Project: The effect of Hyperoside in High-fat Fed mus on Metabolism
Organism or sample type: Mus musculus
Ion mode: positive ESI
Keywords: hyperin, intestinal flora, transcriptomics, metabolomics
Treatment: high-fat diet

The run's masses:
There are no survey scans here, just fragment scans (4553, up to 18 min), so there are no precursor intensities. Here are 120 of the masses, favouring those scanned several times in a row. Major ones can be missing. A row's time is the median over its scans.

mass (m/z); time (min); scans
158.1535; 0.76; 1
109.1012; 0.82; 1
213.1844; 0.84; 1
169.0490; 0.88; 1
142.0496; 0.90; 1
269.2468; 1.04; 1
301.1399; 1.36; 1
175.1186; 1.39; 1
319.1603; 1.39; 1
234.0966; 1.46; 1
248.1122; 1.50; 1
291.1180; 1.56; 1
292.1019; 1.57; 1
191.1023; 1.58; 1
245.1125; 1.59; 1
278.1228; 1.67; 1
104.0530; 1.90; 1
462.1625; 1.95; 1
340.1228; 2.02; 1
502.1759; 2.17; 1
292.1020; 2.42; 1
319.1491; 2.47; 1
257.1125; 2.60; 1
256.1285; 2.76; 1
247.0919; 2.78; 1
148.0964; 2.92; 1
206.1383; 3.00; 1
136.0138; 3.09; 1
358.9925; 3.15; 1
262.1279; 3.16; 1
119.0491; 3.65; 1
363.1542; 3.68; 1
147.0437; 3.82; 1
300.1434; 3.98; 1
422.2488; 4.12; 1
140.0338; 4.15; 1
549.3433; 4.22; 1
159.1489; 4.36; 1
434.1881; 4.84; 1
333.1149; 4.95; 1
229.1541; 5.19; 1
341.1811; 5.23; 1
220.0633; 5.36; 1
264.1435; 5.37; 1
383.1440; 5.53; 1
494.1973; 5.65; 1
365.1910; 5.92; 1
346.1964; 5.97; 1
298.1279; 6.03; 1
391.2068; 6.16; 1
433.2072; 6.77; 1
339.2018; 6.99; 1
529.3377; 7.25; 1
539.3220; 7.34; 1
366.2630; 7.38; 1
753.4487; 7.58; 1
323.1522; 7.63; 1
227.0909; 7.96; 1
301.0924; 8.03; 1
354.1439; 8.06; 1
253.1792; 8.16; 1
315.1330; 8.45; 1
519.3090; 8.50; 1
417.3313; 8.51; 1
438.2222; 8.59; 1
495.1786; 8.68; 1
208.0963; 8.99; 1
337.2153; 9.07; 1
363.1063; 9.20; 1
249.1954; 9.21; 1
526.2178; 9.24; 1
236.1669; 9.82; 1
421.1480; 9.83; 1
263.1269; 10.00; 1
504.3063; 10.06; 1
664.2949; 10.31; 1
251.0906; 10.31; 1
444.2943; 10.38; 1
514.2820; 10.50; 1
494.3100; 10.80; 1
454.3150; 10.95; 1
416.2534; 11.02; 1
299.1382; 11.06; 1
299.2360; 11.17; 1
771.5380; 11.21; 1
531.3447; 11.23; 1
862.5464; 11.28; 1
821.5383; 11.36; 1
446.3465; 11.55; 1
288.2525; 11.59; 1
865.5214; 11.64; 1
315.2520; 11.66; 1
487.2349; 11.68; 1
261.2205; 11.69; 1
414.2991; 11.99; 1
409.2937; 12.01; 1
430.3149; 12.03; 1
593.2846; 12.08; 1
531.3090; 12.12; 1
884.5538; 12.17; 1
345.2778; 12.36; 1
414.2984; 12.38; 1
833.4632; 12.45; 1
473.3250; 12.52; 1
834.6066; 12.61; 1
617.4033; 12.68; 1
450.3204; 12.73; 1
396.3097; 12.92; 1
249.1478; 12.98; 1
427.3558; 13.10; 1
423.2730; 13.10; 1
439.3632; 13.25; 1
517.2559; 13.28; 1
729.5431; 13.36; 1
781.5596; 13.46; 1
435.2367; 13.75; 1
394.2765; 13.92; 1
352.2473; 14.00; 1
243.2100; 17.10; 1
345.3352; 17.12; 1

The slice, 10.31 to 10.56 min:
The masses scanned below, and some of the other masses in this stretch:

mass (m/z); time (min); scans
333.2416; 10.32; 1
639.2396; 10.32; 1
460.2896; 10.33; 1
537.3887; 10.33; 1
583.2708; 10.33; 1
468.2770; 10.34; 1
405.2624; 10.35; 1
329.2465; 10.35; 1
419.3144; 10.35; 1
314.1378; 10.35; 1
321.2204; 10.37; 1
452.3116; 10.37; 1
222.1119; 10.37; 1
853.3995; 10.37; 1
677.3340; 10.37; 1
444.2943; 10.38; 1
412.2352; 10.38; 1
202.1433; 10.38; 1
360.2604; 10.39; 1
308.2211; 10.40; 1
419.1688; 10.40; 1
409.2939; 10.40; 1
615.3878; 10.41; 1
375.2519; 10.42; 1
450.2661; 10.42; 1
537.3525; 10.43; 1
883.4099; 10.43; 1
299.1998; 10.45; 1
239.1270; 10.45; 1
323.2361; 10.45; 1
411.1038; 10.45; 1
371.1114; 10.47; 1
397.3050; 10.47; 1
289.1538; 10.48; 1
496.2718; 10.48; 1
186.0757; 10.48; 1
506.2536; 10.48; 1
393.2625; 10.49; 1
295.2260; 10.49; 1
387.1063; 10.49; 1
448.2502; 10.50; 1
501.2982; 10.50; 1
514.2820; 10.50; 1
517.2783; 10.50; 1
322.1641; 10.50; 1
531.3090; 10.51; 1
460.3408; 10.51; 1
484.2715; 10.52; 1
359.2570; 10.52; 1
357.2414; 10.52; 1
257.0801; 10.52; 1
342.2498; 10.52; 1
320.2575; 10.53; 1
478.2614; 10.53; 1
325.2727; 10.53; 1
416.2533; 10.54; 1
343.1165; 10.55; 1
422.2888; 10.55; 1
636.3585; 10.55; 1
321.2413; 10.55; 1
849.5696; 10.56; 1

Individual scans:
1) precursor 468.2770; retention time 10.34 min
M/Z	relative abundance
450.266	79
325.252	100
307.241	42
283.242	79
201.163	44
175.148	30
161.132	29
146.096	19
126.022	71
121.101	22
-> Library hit: CC(CC(=O)NCCS(=O)(=O)O)C1CCC2C3C(O)CC4CC(O)CCC4(C)C3CCC12C; C25H43NO6S; [M+H-H2O]+.
Peak assignments:
  450.266 C25H40NO4S+ (loss of H2O)
  325.252 C23H33O+
  307.241 C23H31+
  283.242 C21H31+
  201.163 C15H21+
  175.148 C13H19+
  161.132 C12H17+
  126.022 C2H8NO3S+
  121.101 C9H13+

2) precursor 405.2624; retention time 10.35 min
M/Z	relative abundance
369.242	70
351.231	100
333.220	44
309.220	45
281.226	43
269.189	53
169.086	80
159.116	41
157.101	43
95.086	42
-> C24H37O5+; most likely C24H36O5 as [M+H]+. No structure assigned. Estimated probability 0.91. Likely class: Steroids and steroid derivatives.
Possible structures for C24H36O5 [M+H]+ (probability):
  C=C1C(=CC=C2CCCC3(C)C2CCC3C(C)C(O)CC(=O)O)CC(O)CC1O, p=45%
  not listed, p=55%
Peak assignments:
  369.242 C24H33O3+ (loss of 2 H2O)
  351.231 C24H31O2+ (loss of 3 H2O)
  333.220 C24H29O+
  309.220 C22H29O+
  281.226 C21H29+
  269.189 C19H25O+
  169.086 C9H13O3+
  159.116 C12H15+
  157.101 C12H13+
  95.086 C7H11+

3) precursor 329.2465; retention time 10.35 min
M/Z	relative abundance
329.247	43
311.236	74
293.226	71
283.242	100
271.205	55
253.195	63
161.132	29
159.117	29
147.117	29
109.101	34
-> Composition C22H33O2+; not identified further. Estimated probability 1.00.
Peak assignments:
  329.247 C22H33O2+ (precursor)
  311.236 C22H31O+ (loss of H2O)
  293.226 C22H29+ (loss of 2 H2O)
  283.242 C21H31+ (loss of CH2O2)
  271.205 C19H27O+ (loss of C3H6O)
  253.195 C19H25+ (loss of C3H8O2)
  161.132 C12H17+
  159.117 C12H15+
  147.117 C11H15+
  109.101 C8H13+

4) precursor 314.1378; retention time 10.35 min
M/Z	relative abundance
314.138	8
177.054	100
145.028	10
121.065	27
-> Composition C18H20NO4+; not identified further. Estimated probability 1.00.
Peak assignments:
  314.138 C18H20NO4+ (precursor)
  177.054 C10H9O3+
  145.028 C9H5O2+
  121.065 C8H9O+

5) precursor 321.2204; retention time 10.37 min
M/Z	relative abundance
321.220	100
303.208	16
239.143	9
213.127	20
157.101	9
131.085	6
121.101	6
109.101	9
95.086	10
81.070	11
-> Best ion formula, uncertain: C23H29O+. Estimated probability 0.89.
Peak assignments:
  321.220 C23H29O+ (precursor)
  239.143 C17H19O+ (loss of C6H10)
  213.127 C15H17O+
  157.101 C12H13+
  131.085 C10H11+
  121.101 C9H13+
  109.101 C8H13+
  95.086 C7H11+
  81.070 C6H9+

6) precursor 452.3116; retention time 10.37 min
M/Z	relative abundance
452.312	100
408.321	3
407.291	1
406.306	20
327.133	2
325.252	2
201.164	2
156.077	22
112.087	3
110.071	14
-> C24H42N3O5+; most likely C24H41N3O5 as [M+H]+. No structure assigned. Estimated probability 0.90. Likely class: Carboxylic acids and derivatives.
Possible structures for C24H41N3O5 [M+H]+ (probability):
  O=C(O)CCCCCCCCCCCCCCCCC(=O)NC(Cc1cnc[nH]1)C(=O)O (in silico), p=12%
  O=C(CCCCCCCC1OC1CCCCCCCCO)NC(Cc1cnc[nH]1)C(=O)O (in silico), p=4%
  not listed, p=84%
Peak assignments:
  452.312 C24H42N3O5+ (precursor)
  408.321 C23H42N3O3+ (loss of CO2)
  407.291 C23H39N2O4+ (loss of CH3NO)
  406.306 C23H40N3O3+ (loss of CH2O2)
  325.252 C23H33O+
  201.164 C15H21+
  156.077 C6H10N3O2+
  112.087 C5H10N3+
  110.071 C5H8N3+

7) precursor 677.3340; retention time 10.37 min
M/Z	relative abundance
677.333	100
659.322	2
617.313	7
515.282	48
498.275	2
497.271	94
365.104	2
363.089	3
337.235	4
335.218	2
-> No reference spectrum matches. Formula: undetermined. Neutral losses: C6H10O5 to 515.282, C6H12O6 to 497.271.

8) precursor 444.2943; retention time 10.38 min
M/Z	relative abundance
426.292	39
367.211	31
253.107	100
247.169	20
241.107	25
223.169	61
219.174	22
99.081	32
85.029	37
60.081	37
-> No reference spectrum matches. Formula: undetermined. Fragments with one fitting formula: 99.081 C6H11O+, 85.029 C4H5O2+.

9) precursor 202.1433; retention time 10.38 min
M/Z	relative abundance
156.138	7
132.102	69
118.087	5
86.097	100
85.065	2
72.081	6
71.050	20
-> C10H20NO3+; most likely C10H19NO3 as [M+H]+. No structure assigned. Estimated probability 0.99. Likely class: Carboxylic acids and derivatives.
Peak assignments:
  156.138 C9H18NO+ (loss of CH2O2)
  132.102 C6H14NO2+ (loss of C4H6O)
  118.087 C5H12NO2+ (loss of C5H8O)
  86.097 C5H12N+
  72.081 C4H10N+
  71.050 C4H7O+

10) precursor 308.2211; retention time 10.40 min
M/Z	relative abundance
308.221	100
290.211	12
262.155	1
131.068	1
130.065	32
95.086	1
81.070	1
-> Composition C18H30NO3+; not identified further. Estimated probability 0.98.
Possible structures for C18H29NO3 [M+H]+ (probability):
  O=C(O)CC1(CN2CC3(CCCCC3)CC2=O)CCCCC1, p=26%
  12-(4-hydroxyanilino)dodecanoic acid, O=C(O)CCCCCCCCCCCNc1ccc(O)cc1, p=10%
  not listed, p=64%
Peak assignments:
  308.221 C18H30NO3+ (precursor)
  290.211 C18H28NO2+ (loss of H2O)
  130.065 C9H8N+

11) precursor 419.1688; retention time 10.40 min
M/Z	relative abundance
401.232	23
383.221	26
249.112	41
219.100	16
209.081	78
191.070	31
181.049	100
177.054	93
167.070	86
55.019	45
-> Composition C22H27O8+; not identified further. Estimated probability 1.00.
Possible structures (probability):
  syringaresinol, COc1cc(C2OCC3C(c4cc(OC)c(O)c(OC)c4)OCC23)cc(OC)c1O as [M+H]+, p=15%
  COc1cc(C2OC(c3cc(OC)c(O)c(OC)c3)C(CO)C2CO)cc(OC)c1O as [M+H-H2O]+, p=5%
  not listed, p=80%
Peak assignments:
  249.112 C14H17O4+
  209.081 C11H13O4+
  191.070 C11H11O3+
  181.049 C9H9O4+
  177.054 C10H9O3+
  167.070 C9H11O3+
  55.019 C3H3O+

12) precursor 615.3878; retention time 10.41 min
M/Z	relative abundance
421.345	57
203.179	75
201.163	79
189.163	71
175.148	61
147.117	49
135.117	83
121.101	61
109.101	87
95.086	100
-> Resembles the [M+H]+ spectrum of a known compound (CC(=O)OCC1(C)C(OC(C)=O)CCC2(C)CC3CCC4=C(CC(=O)C5C4(C)CCC(OC(C)=O)C5(C)C)CC3(C)CC21, m/z 599.3942); the precursor differs by +O. (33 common, 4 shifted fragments) That gives C36H54O8 ([M+H]+). Suggests an extra oxygen (hydroxylated or oxidized form).
Peak assignments:
  421.345 C30H45O+
  203.179 C15H23+
  201.163 C15H21+
  189.163 C14H21+
  175.148 C13H19+
  147.117 C11H15+
  135.117 C10H15+
  121.101 C9H13+
  109.101 C8H13+
  95.086 C7H11+

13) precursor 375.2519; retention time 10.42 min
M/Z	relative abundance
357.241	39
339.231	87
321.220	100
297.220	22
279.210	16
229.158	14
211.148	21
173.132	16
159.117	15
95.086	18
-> Composition C23H35O4+; not identified further. Estimated probability 0.99. Likely class: Steroids and steroid derivatives.
Possible structures (probability):
  CC(CC(=O)O)C1CCC2C3C(=O)CC4CC(=O)CCC4(C)C3CCC12C as [M+H]+, p=7%
  Calcitroate, C=C1C(=CC=C2CCCC3(C)C2CCC3C(C)CC(=O)O)CC(O)CC1O as [M+H]+, p=4%
  CC(CC(=O)O)C1CCC2C3C(O)CC4CC(=O)CCC4(C)C3CC(O)C12C as [M+H-H2O]+, p=4%
  not listed, p=85%
Peak assignments:
  339.231 C23H31O2+ (loss of 2 H2O)
  321.220 C23H29O+ (loss of 3 H2O)
  279.210 C21H27+
  229.158 C16H21O+
  211.148 C16H19+
  173.132 C13H17+
  159.117 C12H15+
  95.086 C7H11+

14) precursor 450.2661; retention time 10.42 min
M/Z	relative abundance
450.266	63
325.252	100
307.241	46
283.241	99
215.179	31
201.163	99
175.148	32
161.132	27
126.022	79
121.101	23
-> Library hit: CC(CC(=O)NCCS(=O)(=O)O)C1CCC2C3C(O)CC4CC(O)CCC4(C)C3CCC12C; C25H43NO6S; [M+H-2H2O]+. Isomers are not excluded.
Peak assignments:
  450.266 C25H40NO4S+ (precursor)
  325.252 C23H33O+
  307.241 C23H31+
  283.241 C21H31+
  215.179 C16H23+
  201.163 C15H21+
  175.148 C13H19+
  161.132 C12H17+
  126.022 C2H8NO3S+
  121.101 C9H13+

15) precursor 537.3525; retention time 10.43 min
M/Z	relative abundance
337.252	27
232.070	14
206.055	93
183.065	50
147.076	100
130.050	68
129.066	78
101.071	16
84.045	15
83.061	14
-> [M+H]+ of C29H48N2O7: Gln-CA, CC(CCC(=O)NC(CCC(N)=O)C(=O)O)C1CCC2C3C(O)CC4CC(O)CCC4(C)C3CC(O)C12C, or an isomer much like it. Estimated probability 0.91. Likely class: Steroids and steroid derivatives.
Peak assignments:
  183.065 C9H11O4+
  147.076 C5H11N2O3+
  130.050 C5H8NO3+
  129.066 C5H9N2O2+
  101.071 C4H9N2O+
  84.045 C4H6NO+
  83.061 C4H7N2+

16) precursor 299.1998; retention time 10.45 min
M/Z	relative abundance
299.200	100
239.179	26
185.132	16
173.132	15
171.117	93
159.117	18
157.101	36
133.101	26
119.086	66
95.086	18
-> Composition C20H27O2+; not identified further. Estimated probability 1.00.
Peak assignments:
  299.200 C20H27O2+ (precursor)
  239.179 C18H23+ (loss of C2H4O2)
  185.132 C14H17+
  173.132 C13H17+
  171.117 C13H15+
  159.117 C12H15+
  157.101 C12H13+
  133.101 C10H13+
  119.086 C9H11+
  95.086 C7H11+

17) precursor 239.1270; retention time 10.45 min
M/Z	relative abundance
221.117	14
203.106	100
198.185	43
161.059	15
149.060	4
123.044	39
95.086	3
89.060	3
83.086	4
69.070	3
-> C13H19O4+; most likely C13H18O4 as [M+H]+. No structure assigned. Estimated probability 0.78.
Peak assignments:
  221.117 C13H17O3+ (loss of H2O)
  203.106 C13H15O2+ (loss of 2 H2O)
  161.059 C10H9O2+
  149.060 C9H9O2+ (loss of C4H10O2)
  123.044 C7H7O2+

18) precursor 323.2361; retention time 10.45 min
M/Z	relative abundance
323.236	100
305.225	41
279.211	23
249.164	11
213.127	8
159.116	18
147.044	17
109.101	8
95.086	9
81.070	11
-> Best ion formula, uncertain: C23H31O+. Possibly formed in the source. Estimated probability 0.88.
Peak assignments:
  323.236 C23H31O+ (precursor)
  305.225 C23H29+ (loss of H2O)
  279.211 C21H27+ (loss of C2H4O)
  249.164 C19H21+ (loss of C4H10O)
  213.127 C15H17O+
  159.116 C12H15+
  109.101 C8H13+
  95.086 C7H11+
  81.070 C6H9+

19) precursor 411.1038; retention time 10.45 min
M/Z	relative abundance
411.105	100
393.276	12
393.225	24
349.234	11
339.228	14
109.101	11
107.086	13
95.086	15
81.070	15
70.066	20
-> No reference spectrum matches. Formula: undetermined. Fragments with one fitting formula: 109.101 C8H13+, 107.086 C8H11+, 95.086 C7H11+.

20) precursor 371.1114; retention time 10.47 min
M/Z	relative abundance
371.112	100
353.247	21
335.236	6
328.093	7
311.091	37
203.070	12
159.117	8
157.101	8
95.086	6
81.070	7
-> Composition C20H19O7+; not identified further. Estimated probability 0.98.
Peak assignments:
  371.112 C20H19O7+ (precursor)
  311.091 C18H15O5+ (loss of C2H4O2)
  203.070 C12H11O3+
  159.117 C12H15+
  157.101 C12H13+
  95.086 C7H11+
  81.070 C6H9+

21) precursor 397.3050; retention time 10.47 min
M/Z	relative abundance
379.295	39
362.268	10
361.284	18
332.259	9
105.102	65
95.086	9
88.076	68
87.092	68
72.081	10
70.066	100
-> Composition C22H41N2O4+; not identified further. Estimated probability 0.95.
Peak assignments:
  379.295 C22H39N2O3+ (loss of H2O)
  362.268 C22H36NO3+ (loss of H2O + NH3)
  361.284 C22H37N2O2+ (loss of 2 H2O)
  332.259 C21H34NO2+
  105.102 C4H13N2O+
  95.086 C7H11+
  88.076 C4H10NO+
  87.092 C4H11N2+
  72.081 C4H10N+
  70.066 C4H8N+

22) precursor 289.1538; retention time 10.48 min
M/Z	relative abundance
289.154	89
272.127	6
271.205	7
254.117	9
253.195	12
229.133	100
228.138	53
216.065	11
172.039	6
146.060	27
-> C16H21N2O3+; most likely C16H20N2O3 as [M+H]+. No structure assigned. Estimated probability 0.77.
Peak assignments:
  289.154 C16H21N2O3+ (precursor)
  272.127 C16H18NO3+ (loss of NH3)
  254.117 C16H16NO2+ (loss of H2O + NH3)
  229.133 C14H17N2O+ (loss of C2H4O2)
  228.138 C15H18NO+ (loss of CH3NO2)
  216.065 C12H10NO3+ (loss of C4H11N)
  172.039 C10H6NO2+
  146.060 C9H8NO+

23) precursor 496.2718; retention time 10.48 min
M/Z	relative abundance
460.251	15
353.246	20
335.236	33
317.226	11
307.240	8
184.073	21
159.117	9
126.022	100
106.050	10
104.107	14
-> Composition C26H42NO6S+; not identified further. Estimated probability 1.00. Likely class: Steroids and steroid derivatives. Possibly formed in the source.
Peak assignments:
  460.251 C26H38NO4S+ (loss of 2 H2O)
  353.246 C24H33O2+
  335.236 C24H31O+
  317.226 C24H29+
  159.117 C12H15+
  126.022 C2H8NO3S+
  106.050 C3H8NO3+
  104.107 C5H14NO+

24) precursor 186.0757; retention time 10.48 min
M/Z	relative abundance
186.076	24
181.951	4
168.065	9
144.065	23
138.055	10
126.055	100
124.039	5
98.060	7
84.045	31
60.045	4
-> Composition C8H12NO4+; not identified further. Estimated probability 1.00.
Peak assignments:
  186.076 C8H12NO4+ (precursor)
  168.065 C8H10NO3+ (loss of H2O)
  144.065 C6H10NO3+ (loss of C2H2O)
  138.055 C7H8NO2+ (loss of CH4O2)
  126.055 C6H8NO2+ (loss of C2H4O2)
  124.039 C6H6NO2+ (loss of C2H6O2)
  98.060 C5H8NO+ (loss of C3H4O3)
  84.045 C4H6NO+
  60.045 C2H6NO+

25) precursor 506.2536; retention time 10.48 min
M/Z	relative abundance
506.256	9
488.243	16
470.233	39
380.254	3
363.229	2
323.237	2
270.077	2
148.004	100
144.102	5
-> C25H41NNaO6S+; most likely C25H41NO6S as [M+Na]+. No structure assigned. Estimated probability 0.99. Likely class: Steroids and steroid derivatives.
Peak assignments:
  506.256 C25H41NNaO6S+ (precursor)
  488.243 C25H39NNaO5S+ (loss of H2O)
  144.102 C7H14NO2+

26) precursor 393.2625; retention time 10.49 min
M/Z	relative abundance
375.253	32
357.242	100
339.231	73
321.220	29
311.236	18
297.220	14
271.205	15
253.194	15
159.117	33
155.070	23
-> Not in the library, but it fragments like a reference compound (CC(CCC(=O)O)C1CCC2C3C(=O)C(O)C4CC(O)CCC4(C)C3CCC12C) offset by -14.0157 = -CH2. (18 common, 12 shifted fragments) Ion C23H37O5+, neutral C23H36O5. The formula is firmer than the structure.
Peak assignments:
  375.253 C23H35O4+ (loss of H2O)
  357.242 C23H33O3+ (loss of 2 H2O)
  339.231 C23H31O2+ (loss of 3 H2O)
  321.220 C23H29O+
  311.236 C22H31O+
  159.117 C12H15+

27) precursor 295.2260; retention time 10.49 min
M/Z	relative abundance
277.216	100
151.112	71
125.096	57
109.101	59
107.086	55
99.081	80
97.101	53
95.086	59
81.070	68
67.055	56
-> Composition C18H31O3+; not identified further. Estimated probability 1.00.
Peak assignments:
  277.216 C18H29O2+ (loss of H2O)
  151.112 C10H15O+
  125.096 C8H13O+
  109.101 C8H13+
  107.086 C8H11+
  99.081 C6H11O+
  97.101 C7H13+
  95.086 C7H11+
  81.070 C6H9+
  67.055 C5H7+

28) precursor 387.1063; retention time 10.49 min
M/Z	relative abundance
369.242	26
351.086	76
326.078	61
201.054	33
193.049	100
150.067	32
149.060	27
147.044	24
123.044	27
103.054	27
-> C20H19O8+; most likely C20H18O8 as [M+H]+. No structure assigned. Estimated probability 0.95.
Possible structures for C20H18O8 [M+H]+ (probability):
  DCA-CC, COc1cc(C2Oc3c(OC)cc(C=CC(=O)O)cc3C2C(=O)O)ccc1O, p=9%
  COc1cc(C=CC(=O)O)ccc1Oc1cc(C=CC(=O)O)cc(OC)c1O, p=4%
  not listed, p=87%
Peak assignments:
  351.086 C20H15O6+ (loss of 2 H2O)
  326.078 C18H14O6+•
  201.054 C12H9O3+
  193.049 C10H9O4+
  150.067 C9H10O2+•
  149.060 C9H9O2+
  147.044 C9H7O2+
  123.044 C7H7O2+
  103.054 C8H7+

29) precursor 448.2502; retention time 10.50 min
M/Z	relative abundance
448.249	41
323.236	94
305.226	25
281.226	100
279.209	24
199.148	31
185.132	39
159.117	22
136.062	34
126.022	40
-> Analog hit: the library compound | CC(CC(=O)NCCS(=O)(=O)O)C1CCC2C3C(O)CC4CC(O)CCC4(C)C3CCC12C | [M+H-2H2O]+ | delta -2.0157 | -H2. (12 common, 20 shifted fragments) Ion formula C25H38NO4S+. Treat the relationship as a lead only.
Peak assignments:
  448.249 C25H38NO4S+ (precursor)
  323.236 C23H31O+
  305.226 C23H29+
  281.226 C21H29+
  199.148 C15H19+
  185.132 C14H17+
  159.117 C12H15+
  126.022 C2H8NO3S+

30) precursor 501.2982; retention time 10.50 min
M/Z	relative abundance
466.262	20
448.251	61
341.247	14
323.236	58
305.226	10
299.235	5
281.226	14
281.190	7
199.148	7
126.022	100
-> Elutes with scan 25, and the two masses fit one molecule, C25H41NO6S, as [M+Na]+ there and [M+NH4]+ here. That would make the ion C25H45N2O6S+.
Possible structures for C25H41NO6S [M+NH4]+ (probability):
  CC(CC(=O)NCCS(=O)(=O)O)C1CCC2C3C(O)CC4CC(=O)CCC4(C)C3CCC12C (in silico), p=19%
  CC12CCC3C(C(O)CC4CC(=O)CCC43C)C1CCC2CCCC(=O)NCCS(=O)(=O)O, p=5%
  not listed, p=76%
Peak assignments:
  466.262 C25H40NO5S+ (loss of H2O + NH3)
  448.251 C25H38NO4S+ (loss of 2 H2O + NH3)
  341.247 C23H33O2+
  199.148 C15H19+
  126.022 C2H8NO3S+

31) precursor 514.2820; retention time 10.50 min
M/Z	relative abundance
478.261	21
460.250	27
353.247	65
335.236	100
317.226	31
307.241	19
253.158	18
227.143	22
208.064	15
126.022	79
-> Tentatively 7-oxo-taurodeoxycholate, CC(CCC(=O)NCCS(=O)(=O)O)C1CCC2C3C(=O)CC4CC(O)CCC4(C)C3CC(O)C12C or a related isomer (C26H43NO7S, [M+H]+). Estimated probability 0.52.
Possible structures for C26H43NO7S [M+H]+ (probability):
  7-oxo-taurodeoxycholate, CC(CCC(=O)NCCS(=O)(=O)O)C1CCC2C3C(=O)CC4CC(O)CCC4(C)C3CC(O)C12C, p=33%
  not listed, p=67%
Peak assignments:
  478.261 C26H40NO5S+ (loss of 2 H2O)
  460.250 C26H38NO4S+ (loss of 3 H2O)
  353.247 C24H33O2+
  335.236 C24H31O+
  317.226 C24H29+
  307.241 C23H31+
  253.158 C18H21O+
  227.143 C16H19O+
  208.064 C7H14NO4S+
  126.022 C2H8NO3S+

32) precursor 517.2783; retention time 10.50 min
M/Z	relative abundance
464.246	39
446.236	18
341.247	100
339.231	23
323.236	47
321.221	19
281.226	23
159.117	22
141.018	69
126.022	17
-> Composition C29H41O8+; not identified further. Estimated probability 0.97.
Peak assignments:
  341.247 C23H33O2+
  339.231 C23H31O2+
  323.236 C23H31O+
  321.221 C23H29O+
  281.226 C21H29+
  159.117 C12H15+
  141.018 C6H5O4+

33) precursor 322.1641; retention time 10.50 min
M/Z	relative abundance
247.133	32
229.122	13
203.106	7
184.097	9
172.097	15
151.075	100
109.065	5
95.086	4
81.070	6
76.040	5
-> C17H24NO5+; most likely C17H23NO5 as [M+H]+. No structure assigned. Estimated probability 0.97. Likely class: Carboxylic acids and derivatives.
Possible structures for C17H23NO5 [M+H]+ (probability):
  Cc1c(O)cc2c(c1C)OC(C)(CCC(=O)NCC(=O)O)CC2 (in silico), p=22%
  not listed, p=78%
Peak assignments:
  247.133 C15H19O3+ (loss of C2H5NO2)
  229.122 C15H17O2+ (loss of C2H7NO3)
  203.106 C13H15O2+
  184.097 C9H14NO3+
  172.097 C8H14NO3+
  151.075 C9H11O2+
  109.065 C7H9O+
  95.086 C7H11+
  81.070 C6H9+
  76.040 C2H6NO2+

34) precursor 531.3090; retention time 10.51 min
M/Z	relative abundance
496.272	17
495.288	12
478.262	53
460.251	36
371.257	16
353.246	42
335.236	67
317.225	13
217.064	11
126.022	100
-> Comes out with scan 31, and together they fit one molecule, C26H43NO7S, as [M+H]+ there and [M+NH4]+ here. That would make the ion C26H47N2O7S+.
Possible structures for C26H43NO7S [M+NH4]+ (probability):
  CC(CCC(=O)NCCS(=O)(=O)O)C1CCC2C3C(=O)C(O)C4CC(O)CCC4(C)C3CCC12C (in silico), p=14%
  7-oxo-taurodeoxycholate, CC(CCC(=O)NCCS(=O)(=O)O)C1CCC2C3C(=O)CC4CC(O)CCC4(C)C3CC(O)C12C, p=14%
  not listed, p=72%
Peak assignments:
  496.272 C26H42NO6S+ (loss of H2O + NH3)
  495.288 C26H43N2O5S+ (loss of 2 H2O)
  478.262 C26H40NO5S+ (loss of 2 H2O + NH3)
  460.251 C26H38NO4S+
  371.257 C24H35O3+
  317.225 C16H33N2O2S+
  126.022 C2H8NO3S+

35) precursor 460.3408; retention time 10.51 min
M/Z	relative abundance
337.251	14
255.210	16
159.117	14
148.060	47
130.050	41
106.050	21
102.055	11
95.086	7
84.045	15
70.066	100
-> Best ion formula, uncertain: C28H46NO4+. Estimated probability 0.79.
Peak assignments:
  255.210 C19H27+
  159.117 C12H15+
  148.060 C5H10NO4+
  130.050 C5H8NO3+
  106.050 C3H8NO3+
  102.055 C4H8NO2+
  95.086 C7H11+
  84.045 C4H6NO+
  70.066 C4H8N+

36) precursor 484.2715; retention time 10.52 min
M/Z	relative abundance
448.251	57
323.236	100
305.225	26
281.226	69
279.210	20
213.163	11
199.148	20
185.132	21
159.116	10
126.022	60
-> Composition C25H42NO6S+; not identified further. Estimated probability 1.00. Likely class: Steroids and steroid derivatives.
Peak assignments:
  448.251 C25H38NO4S+ (loss of 2 H2O)
  323.236 C23H31O+
  305.225 C23H29+
  281.226 C21H29+
  213.163 C16H21+
  199.148 C15H19+
  185.132 C14H17+
  159.116 C12H15+
  126.022 C2H8NO3S+

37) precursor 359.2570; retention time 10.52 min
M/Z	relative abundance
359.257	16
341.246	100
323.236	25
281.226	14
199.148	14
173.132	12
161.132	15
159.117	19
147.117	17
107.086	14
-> Composition C23H35O3+; not identified further. Estimated probability 1.00. Likely class: Steroids and steroid derivatives.
Peak assignments:
  359.257 C23H35O3+ (precursor)
  341.246 C23H33O2+ (loss of H2O)
  323.236 C23H31O+ (loss of 2 H2O)
  281.226 C21H29+ (loss of C2H6O3)
  199.148 C15H19+
  173.132 C13H17+
  161.132 C12H17+
  159.117 C12H15+
  147.117 C11H15+
  107.086 C8H11+

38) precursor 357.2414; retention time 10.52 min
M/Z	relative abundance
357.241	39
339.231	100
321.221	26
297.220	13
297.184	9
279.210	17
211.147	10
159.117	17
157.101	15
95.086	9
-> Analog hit: 9-acetyl-17-hydroxy-10,14-dimethyl-20-oxahexacyclo[11.9.0.0<2,10>.0<4,9>.0<14, 19>.0<19,21>]docosane | CC(=O)C12CCCCC1CC1C3CC4OC45CC(O)CCC5(C)C3CCC12C | [M+H]+ | delta -30.0470 | -C2H6. 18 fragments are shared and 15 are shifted. That gives C23H32O3 ([M+H]+). The scaffold is a hypothesis.
Peak assignments:
  357.241 C23H33O3+ (precursor)
  339.231 C23H31O2+ (loss of H2O)
  321.221 C23H29O+ (loss of 2 H2O)
  279.210 C21H27+ (loss of C2H6O3)
  211.147 C16H19+
  159.117 C12H15+
  157.101 C12H13+
  95.086 C7H11+

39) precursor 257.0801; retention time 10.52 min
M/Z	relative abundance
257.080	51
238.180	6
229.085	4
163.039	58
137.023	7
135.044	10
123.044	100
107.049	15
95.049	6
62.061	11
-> Likely Dihydrodaidzein, O=C1c2ccc(O)cc2OCC1c1ccc(O)cc1 (C15H12O4, [M+H]+). Estimated probability 0.87. Likely class: Isoflavonoids.
Possible structures for C15H12O4 [M+H]+ (probability):
  Dihydrodaidzein, O=C1c2ccc(O)cc2OCC1c1ccc(O)cc1, p=87%
  4,6-dihydroxy-2-(4-hydroxyphenyl)-2,3-dihydroinden-1-one, O=C1c2cc(O)cc(O)c2CC1c1ccc(O)cc1, p=3%
  not listed, p=10%
Peak assignments:
  257.080 C15H13O4+ (precursor)
  163.039 C9H7O3+ (*C1COc2cc(O)ccc2C1=O)
  137.023 C7H5O3+
  135.044 C8H7O2+
  123.044 C7H7O2+
  107.049 C7H7O+
  95.049 C6H7O+ (*c1ccc(O)cc1)

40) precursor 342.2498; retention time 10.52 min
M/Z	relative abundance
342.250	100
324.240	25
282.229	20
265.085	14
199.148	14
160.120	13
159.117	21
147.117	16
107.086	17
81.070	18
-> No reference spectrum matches. Formula: undetermined. Neutral losses: H2O to 324.240, C2H4O2 to 282.229. Fragments with one fitting formula: 159.117 C12H15+, 147.117 C11H15+, 107.086 C8H11+, 81.070 C6H9+.

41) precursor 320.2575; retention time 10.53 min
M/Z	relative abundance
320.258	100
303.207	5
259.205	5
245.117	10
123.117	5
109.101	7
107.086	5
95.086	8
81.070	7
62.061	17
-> [M+H]+ of NAE 18:4, C20H33NO2 (rule-based lipid annotation). The chain is known only by its carbons and double bonds.
Peak assignments:
  320.258 C20H34NO2+ (precursor)
  259.205 C18H27O+ (loss of C2H7NO)
  123.117 C9H15+
  109.101 C8H13+
  107.086 C8H11+
  95.086 C7H11+
  81.070 C6H9+
  62.061 C2H8NO+

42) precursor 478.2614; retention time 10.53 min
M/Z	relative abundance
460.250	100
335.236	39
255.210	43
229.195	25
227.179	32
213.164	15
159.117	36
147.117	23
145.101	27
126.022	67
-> Comes out with scan 31, and the two masses fit one molecule, C26H43NO7S, as [M+H]+ there and [M+H-2H2O]+ here. The ion is then C26H40NO5S+.
Peak assignments:
  460.250 C26H38NO4S+ (loss of H2O)
  335.236 C24H31O+
  255.210 C19H27+
  229.195 C17H25+
  227.179 C17H23+
  213.164 C16H21+
  159.117 C12H15+
  147.117 C11H15+
  145.101 C11H13+
  126.022 C2H8NO3S+

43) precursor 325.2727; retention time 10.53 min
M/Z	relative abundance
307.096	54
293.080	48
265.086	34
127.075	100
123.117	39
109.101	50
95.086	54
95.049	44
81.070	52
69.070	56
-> Composition C20H37O3+; not identified further. Estimated probability 1.00.
Peak assignments:
  127.075 C7H11O2+
  123.117 C9H15+
  109.101 C8H13+
  95.086 C7H11+
  95.049 C6H7O+
  81.070 C6H9+
  69.070 C5H9+

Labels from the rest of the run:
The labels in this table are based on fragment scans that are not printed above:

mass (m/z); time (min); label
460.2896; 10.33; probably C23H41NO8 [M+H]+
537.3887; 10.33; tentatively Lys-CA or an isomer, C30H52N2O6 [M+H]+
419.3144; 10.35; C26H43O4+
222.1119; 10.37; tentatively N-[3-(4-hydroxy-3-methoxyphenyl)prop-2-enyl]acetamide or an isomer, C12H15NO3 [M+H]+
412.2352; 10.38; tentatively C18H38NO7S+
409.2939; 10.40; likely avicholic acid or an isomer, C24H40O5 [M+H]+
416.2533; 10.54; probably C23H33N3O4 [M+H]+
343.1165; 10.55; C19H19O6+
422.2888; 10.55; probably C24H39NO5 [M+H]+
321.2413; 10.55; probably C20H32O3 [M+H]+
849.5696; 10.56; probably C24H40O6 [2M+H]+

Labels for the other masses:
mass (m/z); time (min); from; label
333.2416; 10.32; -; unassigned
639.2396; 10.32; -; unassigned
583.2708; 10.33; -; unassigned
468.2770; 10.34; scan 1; putatively CC(CC(=O)NCCS(=O)(=O)O)C1CCC2C3C(O)CC4CC(O)CCC4(C)C3CCC12C, C25H43NO6S [M+H-H2O]+
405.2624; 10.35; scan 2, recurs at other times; probably C24H36O5 [M+H]+ (perhaps background, or a peak's tail)
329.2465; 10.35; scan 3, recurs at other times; C22H33O2+ (perhaps background, or a peak's tail)
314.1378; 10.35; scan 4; C18H20NO4+
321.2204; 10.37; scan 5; tentatively C23H29O+
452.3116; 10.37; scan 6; probably C24H41N3O5 [M+H]+
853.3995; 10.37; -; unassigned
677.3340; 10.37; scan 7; unassigned
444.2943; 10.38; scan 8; unassigned
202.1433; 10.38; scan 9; probably C10H19NO3 [M+H]+
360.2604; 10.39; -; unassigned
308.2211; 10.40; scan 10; C18H30NO3+
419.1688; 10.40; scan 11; C22H27O8+
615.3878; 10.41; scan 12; probably C36H54O8 [M+H]+
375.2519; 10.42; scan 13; C23H35O4+
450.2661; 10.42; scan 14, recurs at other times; putatively CC(CC(=O)NCCS(=O)(=O)O)C1CCC2C3C(O)CC4CC(O)CCC4(C)C3CCC12C, C25H43NO6S [M+H-2H2O]+ (perhaps background, or a peak's tail)
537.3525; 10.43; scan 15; Gln-CA or an isomer, C29H48N2O7 [M+H]+
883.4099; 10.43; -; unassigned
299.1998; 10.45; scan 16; C20H27O2+
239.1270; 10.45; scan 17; probably C13H18O4 [M+H]+
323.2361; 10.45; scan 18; tentatively C23H31O+
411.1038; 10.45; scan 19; unassigned
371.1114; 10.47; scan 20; C20H19O7+
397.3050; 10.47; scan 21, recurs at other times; C22H41N2O4+ (perhaps background, or a peak's tail)
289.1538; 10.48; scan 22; probably C16H20N2O3 [M+H]+
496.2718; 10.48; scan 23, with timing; probably [M+H-H2O]+ of the molecule that gives 514.2820 (tentatively 7-oxo-taurodeoxycholate or an isomer)
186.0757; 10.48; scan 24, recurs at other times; C8H12NO4+ (perhaps background, or a peak's tail)
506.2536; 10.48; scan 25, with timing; probably [M+Na]+ of the molecule that gives 501.2982 (C25H41NO6S)
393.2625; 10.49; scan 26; C23H37O5+
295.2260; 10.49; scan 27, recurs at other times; C18H31O3+ (perhaps background, or a peak's tail)
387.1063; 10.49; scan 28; probably C20H18O8 [M+H]+
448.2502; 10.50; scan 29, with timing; probably [M+H-2H2O]+ of the molecule that gives 501.2982 (C25H41NO6S)
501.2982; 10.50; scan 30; probably C25H41NO6S [M+NH4]+
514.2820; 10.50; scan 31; tentatively 7-oxo-taurodeoxycholate or an isomer, C26H43NO7S [M+H]+
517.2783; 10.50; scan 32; C29H41O8+
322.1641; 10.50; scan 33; probably C17H23NO5 [M+H]+
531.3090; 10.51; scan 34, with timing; probably [M+NH4]+ of the molecule that gives 514.2820 (tentatively 7-oxo-taurodeoxycholate or an isomer)
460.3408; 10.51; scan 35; tentatively C28H46NO4+
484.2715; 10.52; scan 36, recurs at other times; C25H42NO6S+ (perhaps background, or a peak's tail)
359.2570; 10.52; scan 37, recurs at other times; C23H35O3+ (perhaps background, or a peak's tail)
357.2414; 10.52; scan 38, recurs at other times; probably C23H32O3 [M+H]+ (perhaps background, or a peak's tail)
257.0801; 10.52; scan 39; likely Dihydrodaidzein, C15H12O4 [M+H]+
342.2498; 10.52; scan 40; unassigned
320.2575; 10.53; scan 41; NAE 18:4, C20H33NO2 [M+H]+
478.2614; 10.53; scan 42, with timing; probably [M+H-2H2O]+ of the molecule that gives 514.2820 (tentatively 7-oxo-taurodeoxycholate or an isomer)
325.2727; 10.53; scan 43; C20H37O3+
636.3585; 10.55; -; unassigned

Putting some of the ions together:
- At 10.50 min, 3 masses probably come from one molecule, C25H41NO6S: 501.2982 [M+NH4]+, 506.2536 [M+Na]+ and 448.2502 [M+H-2H2O]+.
- At 10.50 min, 4 masses probably come from one molecule, tentatively 7-oxo-taurodeoxycholate or an isomer (C26H43NO7S): 514.2820 [M+H]+, 531.3090 [M+NH4]+, 496.2718 [M+H-H2O]+ and 478.2614 [M+H-2H2O]+.